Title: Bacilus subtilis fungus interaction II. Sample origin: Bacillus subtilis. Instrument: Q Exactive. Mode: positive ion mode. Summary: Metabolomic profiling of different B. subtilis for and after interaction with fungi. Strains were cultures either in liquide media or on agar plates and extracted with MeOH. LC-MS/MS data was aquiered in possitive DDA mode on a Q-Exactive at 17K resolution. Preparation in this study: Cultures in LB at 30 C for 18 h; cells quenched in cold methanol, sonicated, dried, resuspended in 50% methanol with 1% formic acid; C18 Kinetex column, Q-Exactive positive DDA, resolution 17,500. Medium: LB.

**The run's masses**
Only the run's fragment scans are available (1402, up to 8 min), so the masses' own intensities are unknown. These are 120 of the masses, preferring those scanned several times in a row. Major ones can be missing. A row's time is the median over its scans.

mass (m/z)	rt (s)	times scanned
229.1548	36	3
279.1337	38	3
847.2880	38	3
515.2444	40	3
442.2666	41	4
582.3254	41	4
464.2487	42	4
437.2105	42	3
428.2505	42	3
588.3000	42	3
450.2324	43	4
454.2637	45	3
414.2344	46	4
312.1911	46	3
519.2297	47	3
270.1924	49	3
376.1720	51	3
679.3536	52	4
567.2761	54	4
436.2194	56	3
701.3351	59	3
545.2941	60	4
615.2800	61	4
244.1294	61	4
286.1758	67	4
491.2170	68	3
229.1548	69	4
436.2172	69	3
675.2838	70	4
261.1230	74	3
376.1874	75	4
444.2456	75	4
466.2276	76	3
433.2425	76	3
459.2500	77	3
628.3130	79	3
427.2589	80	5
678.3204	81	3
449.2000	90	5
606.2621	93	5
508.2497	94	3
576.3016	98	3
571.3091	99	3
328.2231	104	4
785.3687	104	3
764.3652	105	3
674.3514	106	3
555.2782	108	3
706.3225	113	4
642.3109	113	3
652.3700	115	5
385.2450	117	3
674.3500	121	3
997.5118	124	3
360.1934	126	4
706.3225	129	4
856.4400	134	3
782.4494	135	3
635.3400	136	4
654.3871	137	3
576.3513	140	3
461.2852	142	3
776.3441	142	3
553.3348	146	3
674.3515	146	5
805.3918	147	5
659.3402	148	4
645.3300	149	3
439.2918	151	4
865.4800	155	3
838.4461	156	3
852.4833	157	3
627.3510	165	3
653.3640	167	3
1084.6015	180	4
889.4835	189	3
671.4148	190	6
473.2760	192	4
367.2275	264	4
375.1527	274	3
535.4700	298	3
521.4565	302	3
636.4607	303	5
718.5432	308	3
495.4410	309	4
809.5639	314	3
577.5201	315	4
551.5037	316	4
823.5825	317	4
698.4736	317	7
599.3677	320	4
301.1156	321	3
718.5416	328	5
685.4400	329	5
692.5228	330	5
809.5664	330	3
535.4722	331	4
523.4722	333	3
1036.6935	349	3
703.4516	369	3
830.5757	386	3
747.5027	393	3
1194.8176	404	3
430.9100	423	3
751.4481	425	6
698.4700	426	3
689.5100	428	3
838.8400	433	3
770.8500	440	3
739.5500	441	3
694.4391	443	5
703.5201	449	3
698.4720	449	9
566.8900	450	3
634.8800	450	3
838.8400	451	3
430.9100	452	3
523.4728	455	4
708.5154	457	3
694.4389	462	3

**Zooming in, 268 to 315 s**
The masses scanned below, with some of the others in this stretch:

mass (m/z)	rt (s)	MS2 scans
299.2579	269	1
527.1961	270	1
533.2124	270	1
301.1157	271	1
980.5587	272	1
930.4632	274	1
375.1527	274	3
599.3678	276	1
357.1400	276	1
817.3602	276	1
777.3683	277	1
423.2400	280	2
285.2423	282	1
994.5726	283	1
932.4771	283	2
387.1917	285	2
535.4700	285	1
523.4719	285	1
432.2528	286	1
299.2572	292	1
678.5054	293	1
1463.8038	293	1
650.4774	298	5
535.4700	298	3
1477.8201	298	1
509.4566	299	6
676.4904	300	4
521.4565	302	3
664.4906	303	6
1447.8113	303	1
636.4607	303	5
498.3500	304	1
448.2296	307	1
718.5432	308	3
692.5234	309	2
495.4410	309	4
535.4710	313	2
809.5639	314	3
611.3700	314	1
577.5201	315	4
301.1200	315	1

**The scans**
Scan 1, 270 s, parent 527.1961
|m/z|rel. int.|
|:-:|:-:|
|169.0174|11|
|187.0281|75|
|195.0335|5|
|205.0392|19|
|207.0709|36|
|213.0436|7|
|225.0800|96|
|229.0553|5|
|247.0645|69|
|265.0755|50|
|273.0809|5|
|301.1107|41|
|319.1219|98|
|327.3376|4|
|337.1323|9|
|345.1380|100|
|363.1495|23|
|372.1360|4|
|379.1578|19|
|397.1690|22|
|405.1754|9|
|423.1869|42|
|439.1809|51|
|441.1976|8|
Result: Candidate ion formulas, none certain: C25H37O8P2+ 0.60. Top candidate: [M+H]+ of C25H36O8P2. Under C25H37O8P2+: assigned product ions: 441.1976 C22H35O5P2+, 439.1809 C22H33O5P2+, 423.1869 C22H33O4P2+, 405.1754 C22H31O3P2+, 397.1690 C20H31O4P2+, 379.1578 C20H29O3P2+, 363.1495 C16H29O5P2+, 345.1380 C16H27O4P2+, 337.1323 C14H27O5P2+, 319.1219 C14H25O4P2+, 301.1107 C14H23O3P2+, 273.0809 C12H19O3P2+, 265.0755 C10H19O4P2+, 247.0645 C10H17O3P2+, 225.0800 C8H19O3P2+, 213.0436 C6H15O4P2+, 205.0392 C4H15O5P2+, 195.0335 C6H13O3P2+, 187.0281 C4H13O4P2+, 169.0174 C4H11O3P2+.

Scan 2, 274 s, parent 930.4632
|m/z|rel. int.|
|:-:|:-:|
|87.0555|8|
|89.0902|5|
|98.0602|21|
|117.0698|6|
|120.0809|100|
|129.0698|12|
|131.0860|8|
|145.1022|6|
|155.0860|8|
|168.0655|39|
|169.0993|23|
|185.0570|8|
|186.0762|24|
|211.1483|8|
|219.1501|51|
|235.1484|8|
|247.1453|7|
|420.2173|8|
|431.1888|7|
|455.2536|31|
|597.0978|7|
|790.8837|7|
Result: Fragments with one fitting formula: 155.0860 C12H11+, 131.0860 C10H11+, 129.0698 C10H9+, 120.0809 C8H10N+, 117.0698 C9H9+, 98.0602 C5H8NO+, 87.0555 C3H7N2O+. Possible markers: 120.0809 (phenylalanine immonium).

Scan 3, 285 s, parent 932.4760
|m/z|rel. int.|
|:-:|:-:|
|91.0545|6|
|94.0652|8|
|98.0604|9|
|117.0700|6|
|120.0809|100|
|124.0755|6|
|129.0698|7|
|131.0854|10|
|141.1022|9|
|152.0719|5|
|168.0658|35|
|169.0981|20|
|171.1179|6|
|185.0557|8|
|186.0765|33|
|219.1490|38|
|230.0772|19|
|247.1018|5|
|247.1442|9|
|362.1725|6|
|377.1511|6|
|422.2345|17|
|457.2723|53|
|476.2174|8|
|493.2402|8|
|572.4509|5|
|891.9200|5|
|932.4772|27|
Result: Fragments with one fitting formula: 168.0658 C8H10NO3+, 141.1022 C7H13N2O+, 131.0854 C10H11+, 129.0698 C10H9+, 120.0809 C8H10N+, 117.0700 C9H9+, 98.0604 C5H8NO+, 94.0652 C6H8N+, 91.0545 C7H7+. Possible markers: 120.0809 (phenylalanine immonium).

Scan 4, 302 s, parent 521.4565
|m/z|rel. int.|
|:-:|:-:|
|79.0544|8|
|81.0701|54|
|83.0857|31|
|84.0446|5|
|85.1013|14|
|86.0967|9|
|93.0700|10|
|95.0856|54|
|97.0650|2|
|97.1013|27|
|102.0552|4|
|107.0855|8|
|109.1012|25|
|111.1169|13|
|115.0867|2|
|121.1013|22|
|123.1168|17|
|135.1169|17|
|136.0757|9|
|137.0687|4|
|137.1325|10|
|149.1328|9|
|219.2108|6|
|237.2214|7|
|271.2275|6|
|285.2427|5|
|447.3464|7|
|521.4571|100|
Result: Fragments with one fitting formula: 149.1328 C11H17+, 137.1325 C10H17+, 135.1169 C10H15+, 123.1168 C9H15+, 121.1013 C9H13+, 111.1169 C8H15+, 109.1012 C8H13+, 107.0855 C8H11+, 102.0552 C4H8NO2+, 97.1013 C7H13+, 95.0856 C7H11+, 93.0700 C7H9+, 86.0967 C5H12N+, 85.1013 C6H13+, 84.0446 C4H6NO+, 83.0857 C6H11+, 81.0701 C6H9+, 79.0544 C6H7+. Possible markers: 86.0967 (leucine or isoleucine immonium).

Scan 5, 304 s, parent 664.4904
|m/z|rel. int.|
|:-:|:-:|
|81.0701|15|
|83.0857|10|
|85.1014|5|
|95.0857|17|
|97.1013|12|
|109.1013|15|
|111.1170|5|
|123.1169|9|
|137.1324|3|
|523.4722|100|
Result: phosphatidylethanolamine; PE 30:0; C35H70NO8P; [M+H]+.
Fragment ions: 523.4722: C33H63O4+ (C2H8NO4P lost); 123.1169: C9H15+; 111.1170: C8H15+; 109.1013: C8H13+; 97.1013: C7H13+; 95.0857: C7H11+; 85.1014: C6H13+; 83.0857: C6H11+; 81.0701: C6H9+

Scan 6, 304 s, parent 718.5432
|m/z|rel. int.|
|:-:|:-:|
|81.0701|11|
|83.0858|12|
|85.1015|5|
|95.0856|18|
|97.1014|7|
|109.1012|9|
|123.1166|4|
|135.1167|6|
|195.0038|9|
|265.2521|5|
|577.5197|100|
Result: The ion is C39H77NO8P+. Confidence 1.00.
Fragment ions: 577.5197: C37H69O4+ (C2H8NO4P lost); 265.2521: C18H33O+; 135.1167: C10H15+; 123.1166: C9H15+; 109.1012: C8H13+; 97.1014: C7H13+; 95.0856: C7H11+; 85.1015: C6H13+; 83.0858: C6H11+; 81.0701: C6H9+

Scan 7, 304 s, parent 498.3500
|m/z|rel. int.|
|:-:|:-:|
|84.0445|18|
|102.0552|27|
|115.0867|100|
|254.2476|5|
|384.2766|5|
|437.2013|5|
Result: Fragments with one fitting formula: 115.0867 C5H11N2O+, 102.0552 C4H8NO2+, 84.0445 C4H6NO+. Possible markers: 84.0445 (glutamate or glutamine fragment).

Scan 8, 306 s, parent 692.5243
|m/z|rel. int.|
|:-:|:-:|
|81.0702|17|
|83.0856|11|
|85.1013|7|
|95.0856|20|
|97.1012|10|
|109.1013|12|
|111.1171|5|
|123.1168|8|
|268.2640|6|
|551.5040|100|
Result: Fragments are those of a phosphatidylethanolamine. Mass fits PE 32:0, C37H74NO8P, as [M+H]+. Sum composition; the individual chains are not resolved.
Fragment ions: 551.5040: C35H67O4+ (C2H8NO4P lost); 268.2640: C17H34NO+; 123.1168: C9H15+; 111.1171: C8H15+; 109.1013: C8H13+; 97.1012: C7H13+; 95.0856: C7H11+; 85.1013: C6H13+; 83.0856: C6H11+; 81.0702: C6H9+

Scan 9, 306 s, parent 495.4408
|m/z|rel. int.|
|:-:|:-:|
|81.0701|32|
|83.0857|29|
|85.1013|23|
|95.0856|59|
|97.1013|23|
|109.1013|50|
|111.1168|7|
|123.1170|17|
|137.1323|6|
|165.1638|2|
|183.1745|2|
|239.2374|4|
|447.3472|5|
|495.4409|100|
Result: Ion formula probably C31H59O4+. Confidence 0.80.
Fragment ions: 495.4409: C31H59O4+ (precursor); 239.2374: C16H31O+; 137.1323: C10H17+; 123.1170: C9H15+; 111.1168: C8H15+; 109.1013: C8H13+; 97.1013: C7H13+; 95.0856: C7H11+; 85.1013: C6H13+; 83.0857: C6H11+; 81.0701: C6H9+

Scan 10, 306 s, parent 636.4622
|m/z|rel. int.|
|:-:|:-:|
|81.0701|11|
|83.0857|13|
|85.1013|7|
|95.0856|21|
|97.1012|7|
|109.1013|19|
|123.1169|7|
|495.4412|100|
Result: Fragments are those of a phosphatidylethanolamine. Mass fits PE 28:0, C33H66NO8P, as [M+H]+.
Fragment ions: 495.4412: C31H59O4+ (C2H8NO4P lost); 123.1169: C9H15+; 109.1013: C8H13+; 97.1012: C7H13+; 95.0856: C7H11+; 85.1013: C6H13+; 83.0857: C6H11+; 81.0701: C6H9+

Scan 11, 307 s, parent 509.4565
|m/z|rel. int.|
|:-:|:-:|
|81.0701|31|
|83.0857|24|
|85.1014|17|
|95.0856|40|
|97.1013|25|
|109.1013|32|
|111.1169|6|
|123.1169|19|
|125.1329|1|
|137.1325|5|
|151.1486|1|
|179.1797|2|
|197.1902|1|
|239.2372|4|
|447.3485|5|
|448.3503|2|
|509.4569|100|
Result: Ion formula probably C32H61O4+. Possibly formed in the source. Confidence 0.81.
Fragment ions: 509.4569: C32H61O4+ (precursor); 239.2372: C16H31O+; 179.1797: C13H23+; 137.1325: C10H17+; 123.1169: C9H15+; 111.1169: C8H15+; 109.1013: C8H13+; 97.1013: C7H13+; 95.0856: C7H11+; 85.1014: C6H13+; 83.0857: C6H11+; 81.0701: C6H9+

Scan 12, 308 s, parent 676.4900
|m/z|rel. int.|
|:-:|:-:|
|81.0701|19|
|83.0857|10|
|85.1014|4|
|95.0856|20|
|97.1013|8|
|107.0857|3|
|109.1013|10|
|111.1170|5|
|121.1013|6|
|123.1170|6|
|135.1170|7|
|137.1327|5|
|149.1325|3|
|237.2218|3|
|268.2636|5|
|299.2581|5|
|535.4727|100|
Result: [M+H]+ of PE 31:1, C36H70NO8P (rule-based lipid annotation). Sum composition; the individual chains are not resolved.
Fragment ions: 535.4727: C34H63O4+ (C2H8NO4P lost); 299.2581: C18H35O3+; 268.2636: C17H34NO+; 137.1327: C10H17+; 135.1170: C10H15+; 123.1170: C9H15+; 121.1013: C9H13+; 111.1170: C8H15+; 109.1013: C8H13+; 97.1013: C7H13+; 95.0856: C7H11+; 85.1014: C6H13+; 83.0857: C6H11+; 81.0701: C6H9+

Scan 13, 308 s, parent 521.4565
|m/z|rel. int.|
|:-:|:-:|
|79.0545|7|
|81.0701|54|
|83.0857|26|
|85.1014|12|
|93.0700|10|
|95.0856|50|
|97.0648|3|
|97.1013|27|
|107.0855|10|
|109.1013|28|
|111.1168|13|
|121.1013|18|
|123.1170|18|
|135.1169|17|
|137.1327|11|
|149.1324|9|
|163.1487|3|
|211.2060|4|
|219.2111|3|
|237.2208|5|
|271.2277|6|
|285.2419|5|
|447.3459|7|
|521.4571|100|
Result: The ion is C33H61O4+. Confidence 1.00. Class: Glycerolipids.
Fragment ions: 521.4571: C33H61O4+ (precursor); 285.2419: C17H33O3+; 271.2277: C16H31O3+; 237.2208: C16H29O+; 219.2111: C16H27+; 211.2060: C14H27O+; 163.1487: C12H19+; 149.1324: C11H17+; 137.1327: C10H17+; 135.1169: C10H15+; 123.1170: C9H15+; 121.1013: C9H13+; 111.1168: C8H15+; 109.1013: C8H13+; 107.0855: C8H11+; 97.1013: C7H13+; 97.0648: C6H9O+; 95.0856: C7H11+; 93.0700: C7H9+; 85.1014: C6H13+; 83.0857: C6H11+; 81.0701: C6H9+; 79.0545: C6H7+

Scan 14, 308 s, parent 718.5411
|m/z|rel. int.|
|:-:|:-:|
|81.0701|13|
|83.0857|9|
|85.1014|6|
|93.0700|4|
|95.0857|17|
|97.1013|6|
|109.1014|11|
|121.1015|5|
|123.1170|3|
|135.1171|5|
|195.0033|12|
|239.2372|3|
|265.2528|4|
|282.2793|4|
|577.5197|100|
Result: [M+H]+ of PE 34:1, C39H76NO8P (rule-based lipid annotation). Sum composition; the individual chains are not resolved.
Fragment ions: 577.5197: C37H69O4+ (C2H8NO4P lost); 265.2528: C18H33O+; 135.1171: C10H15+; 121.1015: C9H13+; 109.1014: C8H13+; 97.1013: C7H13+; 95.0857: C7H11+; 85.1014: C6H13+; 83.0857: C6H11+; 81.0701: C6H9+

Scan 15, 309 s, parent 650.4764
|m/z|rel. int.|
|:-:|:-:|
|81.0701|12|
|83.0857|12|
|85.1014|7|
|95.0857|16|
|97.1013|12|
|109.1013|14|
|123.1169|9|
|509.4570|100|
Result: Fragments are those of a phosphatidylethanolamine. Mass fits PE 29:0, C34H68NO8P, as [M+H]+. Only the total of carbons and double bonds is known.
Fragment ions: 509.4570: C32H61O4+ (C2H8NO4P lost); 123.1169: C9H15+; 109.1013: C8H13+; 97.1013: C7H13+; 95.0857: C7H11+; 85.1014: C6H13+; 83.0857: C6H11+; 81.0701: C6H9+

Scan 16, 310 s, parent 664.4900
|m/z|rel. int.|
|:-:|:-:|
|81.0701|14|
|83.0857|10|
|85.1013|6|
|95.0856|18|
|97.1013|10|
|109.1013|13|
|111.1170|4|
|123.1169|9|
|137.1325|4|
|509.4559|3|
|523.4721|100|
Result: PE 30:0, C35H70NO8P, [M+H]+; phosphatidylethanolamine by its class-specific fragments.
Fragment ions: 523.4721: C33H63O4+ (C2H8NO4P lost); 123.1169: C9H15+; 111.1170: C8H15+; 109.1013: C8H13+; 97.1013: C7H13+; 95.0856: C7H11+; 85.1013: C6H13+; 83.0857: C6H11+; 81.0701: C6H9+

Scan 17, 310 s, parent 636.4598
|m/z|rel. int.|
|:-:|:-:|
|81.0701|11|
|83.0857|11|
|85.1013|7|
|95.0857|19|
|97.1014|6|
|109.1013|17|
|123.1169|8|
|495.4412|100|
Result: phosphatidylethanolamine; PE 28:0; C33H66NO8P; [M+H]+. Only the total of carbons and double bonds is known.
Fragment ions: 495.4412: C31H59O4+ (C2H8NO4P lost); 123.1169: C9H15+; 109.1013: C8H13+; 97.1014: C7H13+; 95.0857: C7H11+; 85.1013: C6H13+; 83.0857: C6H11+; 81.0701: C6H9+

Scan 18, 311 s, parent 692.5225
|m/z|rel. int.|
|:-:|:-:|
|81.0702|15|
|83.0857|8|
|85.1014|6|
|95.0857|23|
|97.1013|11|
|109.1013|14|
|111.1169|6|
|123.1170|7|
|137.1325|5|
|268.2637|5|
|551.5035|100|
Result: Level 3: PE 32:0 | C37H74NO8P | [M+H]+. Sum composition; the individual chains are not resolved.
Fragment ions: 551.5035: C35H67O4+ (C2H8NO4P lost); 268.2637: C17H34NO+; 137.1325: C10H17+; 123.1170: C9H15+; 111.1169: C8H15+; 109.1013: C8H13+; 97.1013: C7H13+; 95.0857: C7H11+; 85.1014: C6H13+; 83.0857: C6H11+; 81.0702: C6H9+

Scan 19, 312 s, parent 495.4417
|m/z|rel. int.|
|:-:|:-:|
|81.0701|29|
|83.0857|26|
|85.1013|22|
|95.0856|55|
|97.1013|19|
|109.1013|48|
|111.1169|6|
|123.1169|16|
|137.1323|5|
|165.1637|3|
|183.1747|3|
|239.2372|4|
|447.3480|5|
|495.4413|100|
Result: Ion formula probably C31H59O4+. Possibly formed in the source. Confidence 0.80.
Fragment ions: 495.4413: C31H59O4+ (precursor); 239.2372: C16H31O+; 183.1747: C12H23O+; 165.1637: C12H21+; 137.1323: C10H17+; 123.1169: C9H15+; 111.1169: C8H15+; 109.1013: C8H13+; 97.1013: C7H13+; 95.0856: C7H11+; 85.1013: C6H13+; 83.0857: C6H11+; 81.0701: C6H9+

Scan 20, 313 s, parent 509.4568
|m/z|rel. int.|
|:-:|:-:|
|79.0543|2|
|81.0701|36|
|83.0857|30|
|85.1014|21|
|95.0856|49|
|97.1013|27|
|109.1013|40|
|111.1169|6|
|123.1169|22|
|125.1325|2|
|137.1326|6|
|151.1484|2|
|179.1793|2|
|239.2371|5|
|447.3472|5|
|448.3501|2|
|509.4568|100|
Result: Ion formula probably C32H61O4+. Possibly formed in the source. Confidence 0.81.
Fragment ions: 509.4568: C32H61O4+ (precursor); 239.2371: C16H31O+; 179.1793: C13H23+; 137.1326: C10H17+; 123.1169: C9H15+; 111.1169: C8H15+; 109.1013: C8H13+; 97.1013: C7H13+; 95.0856: C7H11+; 85.1014: C6H13+; 83.0857: C6H11+; 81.0701: C6H9+

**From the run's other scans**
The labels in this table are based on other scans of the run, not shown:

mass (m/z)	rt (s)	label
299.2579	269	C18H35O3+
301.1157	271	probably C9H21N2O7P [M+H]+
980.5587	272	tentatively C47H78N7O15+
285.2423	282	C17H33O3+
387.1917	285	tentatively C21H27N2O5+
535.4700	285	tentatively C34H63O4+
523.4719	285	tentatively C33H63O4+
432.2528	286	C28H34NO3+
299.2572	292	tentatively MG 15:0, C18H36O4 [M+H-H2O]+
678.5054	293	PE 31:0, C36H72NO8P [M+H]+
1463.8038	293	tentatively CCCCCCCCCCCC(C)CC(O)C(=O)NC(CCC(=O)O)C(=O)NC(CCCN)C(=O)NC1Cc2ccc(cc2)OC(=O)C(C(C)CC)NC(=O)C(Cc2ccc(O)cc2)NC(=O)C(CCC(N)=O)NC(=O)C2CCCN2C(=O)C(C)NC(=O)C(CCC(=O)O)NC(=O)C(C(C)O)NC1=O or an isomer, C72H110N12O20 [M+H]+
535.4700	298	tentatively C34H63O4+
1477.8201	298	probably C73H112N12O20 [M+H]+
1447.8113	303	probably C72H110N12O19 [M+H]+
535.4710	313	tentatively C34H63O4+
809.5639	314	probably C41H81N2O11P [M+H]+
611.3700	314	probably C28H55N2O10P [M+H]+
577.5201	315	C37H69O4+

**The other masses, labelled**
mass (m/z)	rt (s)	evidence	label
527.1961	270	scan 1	unassigned
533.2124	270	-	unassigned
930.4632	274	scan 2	unassigned
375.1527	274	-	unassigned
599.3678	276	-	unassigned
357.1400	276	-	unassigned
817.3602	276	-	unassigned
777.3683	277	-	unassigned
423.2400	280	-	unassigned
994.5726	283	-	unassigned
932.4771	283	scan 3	unassigned
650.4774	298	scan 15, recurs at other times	PE 29:0, C34H68NO8P [M+H]+ (perhaps background, or a peak's tail)
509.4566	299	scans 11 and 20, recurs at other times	tentatively C32H61O4+ (perhaps background, or a peak's tail)
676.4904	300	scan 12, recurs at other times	PE 31:1, C36H70NO8P [M+H]+ (perhaps background, or a peak's tail)
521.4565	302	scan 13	C33H61O4+
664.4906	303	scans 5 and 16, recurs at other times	PE 30:0, C35H70NO8P [M+H]+ (perhaps background, or a peak's tail)
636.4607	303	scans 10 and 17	PE 28:0, C33H66NO8P [M+H]+
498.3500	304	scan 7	unassigned
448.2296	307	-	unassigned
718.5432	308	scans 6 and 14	PE 34:1, C39H76NO8P [M+H]+
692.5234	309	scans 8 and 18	PE 32:0, C37H74NO8P [M+H]+
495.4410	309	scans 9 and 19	tentatively C31H59O4+
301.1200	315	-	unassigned